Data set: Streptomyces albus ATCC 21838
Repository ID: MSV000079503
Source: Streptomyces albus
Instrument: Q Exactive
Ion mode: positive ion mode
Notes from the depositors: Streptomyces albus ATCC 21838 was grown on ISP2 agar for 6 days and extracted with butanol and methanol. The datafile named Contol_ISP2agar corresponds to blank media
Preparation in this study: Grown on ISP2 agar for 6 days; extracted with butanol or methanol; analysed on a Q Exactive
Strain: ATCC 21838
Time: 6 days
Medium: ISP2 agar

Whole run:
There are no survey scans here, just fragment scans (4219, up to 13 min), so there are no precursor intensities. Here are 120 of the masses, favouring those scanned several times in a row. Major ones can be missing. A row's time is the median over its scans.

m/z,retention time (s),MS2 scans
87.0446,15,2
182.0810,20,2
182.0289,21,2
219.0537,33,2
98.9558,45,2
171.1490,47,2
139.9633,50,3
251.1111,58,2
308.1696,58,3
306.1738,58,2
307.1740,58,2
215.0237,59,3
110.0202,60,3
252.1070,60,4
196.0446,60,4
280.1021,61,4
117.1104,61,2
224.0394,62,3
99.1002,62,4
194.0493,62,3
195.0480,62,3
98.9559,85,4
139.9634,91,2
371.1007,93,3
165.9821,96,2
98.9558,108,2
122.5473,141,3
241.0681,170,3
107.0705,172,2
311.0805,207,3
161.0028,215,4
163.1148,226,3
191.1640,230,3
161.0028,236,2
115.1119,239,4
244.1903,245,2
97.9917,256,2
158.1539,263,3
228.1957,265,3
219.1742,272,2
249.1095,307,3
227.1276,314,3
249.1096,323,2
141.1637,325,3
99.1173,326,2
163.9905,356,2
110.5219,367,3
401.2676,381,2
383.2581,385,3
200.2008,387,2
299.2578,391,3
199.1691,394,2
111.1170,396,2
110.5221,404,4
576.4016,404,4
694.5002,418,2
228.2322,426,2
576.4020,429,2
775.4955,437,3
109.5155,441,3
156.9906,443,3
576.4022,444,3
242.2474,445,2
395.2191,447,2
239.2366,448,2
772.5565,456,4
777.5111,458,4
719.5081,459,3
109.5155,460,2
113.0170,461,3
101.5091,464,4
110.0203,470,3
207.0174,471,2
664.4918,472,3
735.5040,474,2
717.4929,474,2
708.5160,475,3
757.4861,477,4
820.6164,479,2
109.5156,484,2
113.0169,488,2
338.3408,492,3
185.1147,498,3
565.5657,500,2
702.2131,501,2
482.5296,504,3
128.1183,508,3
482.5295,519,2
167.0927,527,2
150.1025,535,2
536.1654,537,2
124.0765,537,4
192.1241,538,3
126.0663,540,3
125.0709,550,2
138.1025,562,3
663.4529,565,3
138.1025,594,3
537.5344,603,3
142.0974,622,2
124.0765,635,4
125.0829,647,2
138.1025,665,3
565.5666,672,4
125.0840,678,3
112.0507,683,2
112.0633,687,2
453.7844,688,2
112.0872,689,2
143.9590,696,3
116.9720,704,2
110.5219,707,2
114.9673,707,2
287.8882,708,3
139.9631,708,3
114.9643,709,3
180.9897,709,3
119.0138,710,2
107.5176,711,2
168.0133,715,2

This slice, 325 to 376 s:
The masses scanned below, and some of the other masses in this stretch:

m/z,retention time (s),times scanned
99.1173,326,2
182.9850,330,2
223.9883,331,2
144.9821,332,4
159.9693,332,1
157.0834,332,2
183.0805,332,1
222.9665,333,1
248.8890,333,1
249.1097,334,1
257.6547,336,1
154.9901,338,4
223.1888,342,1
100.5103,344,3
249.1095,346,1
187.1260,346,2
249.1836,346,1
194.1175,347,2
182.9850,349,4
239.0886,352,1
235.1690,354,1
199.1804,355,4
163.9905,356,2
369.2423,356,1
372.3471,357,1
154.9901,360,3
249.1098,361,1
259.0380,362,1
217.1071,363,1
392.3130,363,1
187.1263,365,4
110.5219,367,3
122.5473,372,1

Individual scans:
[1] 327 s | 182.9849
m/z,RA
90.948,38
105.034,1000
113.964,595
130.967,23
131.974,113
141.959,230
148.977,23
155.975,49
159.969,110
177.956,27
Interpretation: Likely inorganic or metal-containing ion. Confidence 0.80.

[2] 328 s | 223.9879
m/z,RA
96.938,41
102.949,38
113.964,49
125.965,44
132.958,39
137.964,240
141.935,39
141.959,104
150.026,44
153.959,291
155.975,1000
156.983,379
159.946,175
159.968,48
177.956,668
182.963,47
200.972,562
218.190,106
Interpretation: Likely inorganic or metal-containing ion. Confidence 0.80.

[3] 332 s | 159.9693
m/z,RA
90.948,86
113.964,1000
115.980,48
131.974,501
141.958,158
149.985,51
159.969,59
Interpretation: Likely inorganic or metal-containing ion. Confidence 0.80.

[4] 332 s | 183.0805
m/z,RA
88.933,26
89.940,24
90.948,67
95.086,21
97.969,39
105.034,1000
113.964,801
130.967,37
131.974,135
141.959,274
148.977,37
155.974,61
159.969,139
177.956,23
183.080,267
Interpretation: Likely Benzophenone, O=C(c1ccccc1)c1ccccc1 (C13H10O, [M+H]+). Some main peaks are unassigned, so the spectrum may be mixed.

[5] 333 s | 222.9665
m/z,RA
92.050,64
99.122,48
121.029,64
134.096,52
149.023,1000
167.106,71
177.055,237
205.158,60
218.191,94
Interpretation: Not annotated.

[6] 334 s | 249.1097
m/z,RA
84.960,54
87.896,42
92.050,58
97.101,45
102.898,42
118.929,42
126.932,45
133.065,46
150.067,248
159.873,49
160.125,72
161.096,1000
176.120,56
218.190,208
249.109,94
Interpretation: Low-mass fragments fit 92.050 C6H6N+. Candidate ion formulas, none certain: C12H16F3O2+ 0.08.

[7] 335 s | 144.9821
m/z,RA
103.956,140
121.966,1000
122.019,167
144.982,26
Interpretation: Likely inorganic or metal-containing ion. Confidence 0.80.

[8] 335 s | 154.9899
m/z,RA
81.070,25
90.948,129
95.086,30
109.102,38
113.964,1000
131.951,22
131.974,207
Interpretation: Probably not a sample metabolite as such: iron adduct ion, FeC4H7N2O+. Confidence 0.92.

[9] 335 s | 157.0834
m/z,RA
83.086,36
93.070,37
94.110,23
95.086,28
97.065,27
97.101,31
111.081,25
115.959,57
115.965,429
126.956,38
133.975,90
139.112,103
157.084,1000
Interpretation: Unknown.

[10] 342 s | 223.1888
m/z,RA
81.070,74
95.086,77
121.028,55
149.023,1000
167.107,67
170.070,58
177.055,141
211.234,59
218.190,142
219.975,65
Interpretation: Unknown.

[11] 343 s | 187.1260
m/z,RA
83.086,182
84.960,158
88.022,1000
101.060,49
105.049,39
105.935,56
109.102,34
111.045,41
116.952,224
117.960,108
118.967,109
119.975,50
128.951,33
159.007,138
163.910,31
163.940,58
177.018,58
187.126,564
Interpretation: [M+H]+ of C9H18N2S; best candidate, uncertain: 3-cyclohexyl-1,1-dimethylthiourea, CN(C)C(=S)NC1CCCCC1. Confidence 0.66.
Peak assignments: m/z 83.086 C6H11+ (loss of C3H8N2S); m/z 88.022 C3H6NS+ (loss of C6H13N); m/z 187.126 precursor
Ranked candidates for C9H18N2S [M+H]+: 3-cyclohexyl-1,1-dimethylthiourea, CN(C)C(=S)NC1CCCCC1 0.66; not listed 0.34

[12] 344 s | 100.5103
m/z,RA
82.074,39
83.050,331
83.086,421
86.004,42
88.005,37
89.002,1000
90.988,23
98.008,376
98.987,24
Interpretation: No annotation.

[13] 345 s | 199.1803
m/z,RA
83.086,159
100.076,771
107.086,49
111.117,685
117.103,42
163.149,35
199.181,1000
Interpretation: Ion formula probably C11H23N2O+. Another ion of the same compound would help confirm this. Confidence 0.84.
Peak assignments: m/z 83.086 C6H11+ (loss of C5H12N2O); m/z 100.076 C5H10NO+ (loss of C6H13N); m/z 107.086 C8H11+; m/z 111.117 C8H15+ (loss of C3H8N2O); m/z 117.103 C5H13N2O+ (loss of C6H10); m/z 199.181 precursor

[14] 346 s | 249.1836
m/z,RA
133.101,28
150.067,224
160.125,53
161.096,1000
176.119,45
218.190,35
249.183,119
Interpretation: C16H25O2+; most likely C16H24O2 as [M+H]+. No structure assigned. Confidence 0.85.
Peak assignments: m/z 150.067 C9H10O2+•; m/z 161.096 C11H13O+ (loss of C5H12O); m/z 249.183 precursor

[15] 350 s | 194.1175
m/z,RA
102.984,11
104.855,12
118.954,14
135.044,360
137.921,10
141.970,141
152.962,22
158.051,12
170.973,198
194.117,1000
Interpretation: Ion formula C11H16NO2+; adduct and structure open. A better scan would help confirm this. Confidence 0.97.
Peak assignments: m/z 135.044 C8H7O2+ (loss of C3H9N); m/z 194.117 precursor

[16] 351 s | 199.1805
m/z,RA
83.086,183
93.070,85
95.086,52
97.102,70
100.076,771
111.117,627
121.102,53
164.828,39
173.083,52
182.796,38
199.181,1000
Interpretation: Ion formula probably C11H23N2O+. Another ion of the same compound would help confirm this. Confidence 0.69.
Peak assignments: m/z 83.086 C6H11+ (loss of C5H12N2O); m/z 93.070 C7H9+; m/z 95.086 C7H11+ (loss of C4H12N2O); m/z 97.102 C7H13+ (loss of C4H10N2O); m/z 100.076 C5H10NO+ (loss of C6H13N); m/z 111.117 C8H15+ (loss of C3H8N2O); m/z 121.102 C9H13+; m/z 199.181 precursor

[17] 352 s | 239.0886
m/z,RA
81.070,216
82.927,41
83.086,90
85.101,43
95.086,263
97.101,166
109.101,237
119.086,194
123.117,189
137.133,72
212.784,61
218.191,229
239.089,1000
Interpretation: Low-mass fragments fit 109.101 C8H13+, 97.101 C7H13+, 95.086 C7H11+, 85.101 C6H13+, 83.086 C6H11+, 81.070 C6H9+.

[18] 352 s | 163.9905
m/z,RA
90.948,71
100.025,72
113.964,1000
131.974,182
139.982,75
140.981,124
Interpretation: Likely inorganic or metal-containing ion. Confidence 0.80.

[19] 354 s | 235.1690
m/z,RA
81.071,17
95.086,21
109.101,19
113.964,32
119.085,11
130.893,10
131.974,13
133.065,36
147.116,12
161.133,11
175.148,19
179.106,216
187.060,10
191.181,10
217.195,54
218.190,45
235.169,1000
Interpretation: [M+H]+ of C15H22O2; best candidate, uncertain: 3,5-Ditert-butyl-4-hydroxybenzaldehyde, CC(C)(C)c1cc(C=O)cc(C(C)(C)C)c1O. Confidence 0.66.
Peak assignments: m/z 81.071 C6H9+ (loss of C9H14O2); m/z 95.086 C7H11+ (loss of C8H12O2); m/z 109.101 C8H13+ (loss of C7H10O2); m/z 119.085 C9H11+ (loss of C6H12O2); m/z 133.065 C9H9O+ (loss of C6H14O); m/z 147.116 C11H15+ (loss of C4H8O2); m/z 161.133 C12H17+ (loss of C3H6O2); m/z 175.148 C13H19+ (loss of C2H4O2); m/z 179.106 C11H15O2+ (loss of C4H8); m/z 191.181 C14H23+ (loss of CO2); m/z 235.169 precursor
Ranked candidates for C15H22O2 [M+H]+: 3,5-Ditert-butyl-4-hydroxybenzaldehyde, CC(C)(C)c1cc(C=O)cc(C(C)(C)C)c1O 0.66; 3,5-Di-tert-butylsalicylaldehyde, CC(C)(C)c1cc(C=O)c(O)c(C(C)(C)C)c1 0.07; not listed 0.27

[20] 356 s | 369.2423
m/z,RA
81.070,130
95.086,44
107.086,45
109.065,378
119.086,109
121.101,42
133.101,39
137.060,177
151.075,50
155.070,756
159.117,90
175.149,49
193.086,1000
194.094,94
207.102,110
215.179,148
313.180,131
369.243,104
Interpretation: Ion formula C24H33O3+; adduct and structure open. Confidence 0.99. Class: Prenol lipids.
Peak assignments: m/z 81.070 C6H9+; m/z 95.086 C7H11+; m/z 107.086 C8H11+; m/z 109.065 C7H9O+; m/z 119.086 C9H11+; m/z 121.101 C9H13+; m/z 137.060 C8H9O2+; m/z 151.075 C9H11O2+; m/z 155.070 C8H11O3+; m/z 159.117 C12H15+; m/z 175.149 C13H19+ (loss of C11H14O3); m/z 193.086 C11H13O3+ (loss of C13H20); m/z 207.102 C12H15O3+ (loss of C12H18); m/z 215.179 C16H23+ (loss of C8H10O3); m/z 313.180 C20H25O3+ (loss of C4H8); m/z 369.243 precursor

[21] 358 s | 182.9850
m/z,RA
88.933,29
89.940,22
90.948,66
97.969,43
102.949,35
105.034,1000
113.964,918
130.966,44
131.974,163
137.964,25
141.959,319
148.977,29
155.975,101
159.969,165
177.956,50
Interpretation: Likely inorganic or metal-containing ion. Confidence 0.80.

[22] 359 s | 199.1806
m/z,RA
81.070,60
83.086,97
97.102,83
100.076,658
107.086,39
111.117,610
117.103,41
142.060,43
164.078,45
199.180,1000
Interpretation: Ion formula probably C11H23N2O+. Another ion of the same compound would help confirm this. Confidence 0.74.
Peak assignments: m/z 81.070 C6H9+ (loss of C5H14N2O); m/z 83.086 C6H11+ (loss of C5H12N2O); m/z 97.102 C7H13+ (loss of C4H10N2O); m/z 100.076 C5H10NO+ (loss of C6H13N); m/z 107.086 C8H11+; m/z 111.117 C8H15+ (loss of C3H8N2O); m/z 117.103 C5H13N2O+ (loss of C6H10); m/z 199.180 precursor

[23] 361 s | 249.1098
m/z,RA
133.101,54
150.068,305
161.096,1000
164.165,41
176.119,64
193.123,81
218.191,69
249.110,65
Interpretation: Low-mass fragments fit 133.101 C10H13+. Candidate ion formulas, none certain: C12H18NaO4+ 0.12.

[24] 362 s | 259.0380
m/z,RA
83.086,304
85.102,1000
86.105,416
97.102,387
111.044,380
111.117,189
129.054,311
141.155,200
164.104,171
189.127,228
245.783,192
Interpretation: Low-mass fragments fit 111.044 C6H7O2+, 83.086 C6H11+.

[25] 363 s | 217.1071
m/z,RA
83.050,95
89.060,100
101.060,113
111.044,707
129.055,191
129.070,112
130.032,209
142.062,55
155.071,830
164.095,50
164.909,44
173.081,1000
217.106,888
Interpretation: Ion formula probably C9H14N4NaO+. This spectrum alone may not be enough to confirm it.

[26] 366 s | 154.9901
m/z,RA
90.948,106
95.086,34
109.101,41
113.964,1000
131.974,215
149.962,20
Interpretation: Probably not a sample metabolite as such: iron adduct ion, FeC4H7N2O+. Confidence 0.92.

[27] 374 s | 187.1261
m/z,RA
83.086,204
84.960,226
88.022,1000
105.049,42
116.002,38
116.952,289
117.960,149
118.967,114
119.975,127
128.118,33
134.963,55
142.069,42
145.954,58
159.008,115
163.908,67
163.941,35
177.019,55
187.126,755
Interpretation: [M+H]+ of C9H18N2S; best candidate, uncertain: 3-cyclohexyl-1,1-dimethylthiourea, CN(C)C(=S)NC1CCCCC1. Confidence 0.66.
Peak assignments: m/z 83.086 C6H11+ (loss of C3H8N2S); m/z 88.022 C3H6NS+ (loss of C6H13N); m/z 105.049 C3H9N2S+ (loss of C6H10); m/z 142.069 C7H12NS+ (loss of C2H7N); m/z 187.126 precursor
Ranked candidates for C9H18N2S [M+H]+: 3-cyclohexyl-1,1-dimethylthiourea, CN(C)C(=S)NC1CCCCC1 0.66; not listed 0.34

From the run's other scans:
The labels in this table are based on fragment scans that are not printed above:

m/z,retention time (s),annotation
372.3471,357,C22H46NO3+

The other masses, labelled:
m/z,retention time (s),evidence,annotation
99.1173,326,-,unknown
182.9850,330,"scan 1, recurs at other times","probably an inorganic or metal-containing ion (perhaps background, or a peak's tail)"
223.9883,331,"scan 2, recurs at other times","probably an inorganic or metal-containing ion (perhaps background, or a peak's tail)"
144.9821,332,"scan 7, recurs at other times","probably an inorganic or metal-containing ion (perhaps background, or a peak's tail)"
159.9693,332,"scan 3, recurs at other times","probably an inorganic or metal-containing ion (perhaps background, or a peak's tail)"
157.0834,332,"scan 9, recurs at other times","unknown (perhaps background, or a peak's tail)"
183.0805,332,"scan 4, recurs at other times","likely Benzophenone, C13H10O [M+H]+ (the spectrum may be mixed), usually a lab contaminant (perhaps background, or a peak's tail)"
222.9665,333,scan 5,unknown
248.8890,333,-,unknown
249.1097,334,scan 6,unknown
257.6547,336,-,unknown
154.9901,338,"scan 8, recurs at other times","probably an iron adduct ion (perhaps background, or a peak's tail)"
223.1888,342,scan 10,unknown
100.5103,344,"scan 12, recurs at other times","unknown (perhaps background, or a peak's tail)"
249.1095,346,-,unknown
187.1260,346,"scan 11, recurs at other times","tentatively 3-cyclohexyl-1,1-dimethylthiourea, C9H18N2S [M+H]+ (perhaps background, or a peak's tail)"
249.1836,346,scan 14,probably C16H24O2 [M+H]+
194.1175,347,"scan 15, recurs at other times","probably C11H16NO2+ (perhaps background, or a peak's tail)"
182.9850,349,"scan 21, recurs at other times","probably an inorganic or metal-containing ion (perhaps background, or a peak's tail)"
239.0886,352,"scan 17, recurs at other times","unknown (perhaps background, or a peak's tail)"
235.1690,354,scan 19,"tentatively 3,5-Ditert-butyl-4-hydroxybenzaldehyde, C15H22O2 [M+H]+, usually a lab contaminant"
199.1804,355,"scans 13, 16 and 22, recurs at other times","tentatively C11H23N2O+ (perhaps background, or a peak's tail)"
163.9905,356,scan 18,probably an inorganic or metal-containing ion
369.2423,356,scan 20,C24H33O3+
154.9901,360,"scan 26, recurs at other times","probably an iron adduct ion (perhaps background, or a peak's tail)"
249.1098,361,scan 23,unknown
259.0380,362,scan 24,unknown
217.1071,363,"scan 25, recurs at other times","tentatively C9H14N4NaO+ (perhaps background, or a peak's tail)"
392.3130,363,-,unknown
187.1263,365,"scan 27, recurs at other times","tentatively 3-cyclohexyl-1,1-dimethylthiourea, C9H18N2S [M+H]+ (perhaps background, or a peak's tail)"
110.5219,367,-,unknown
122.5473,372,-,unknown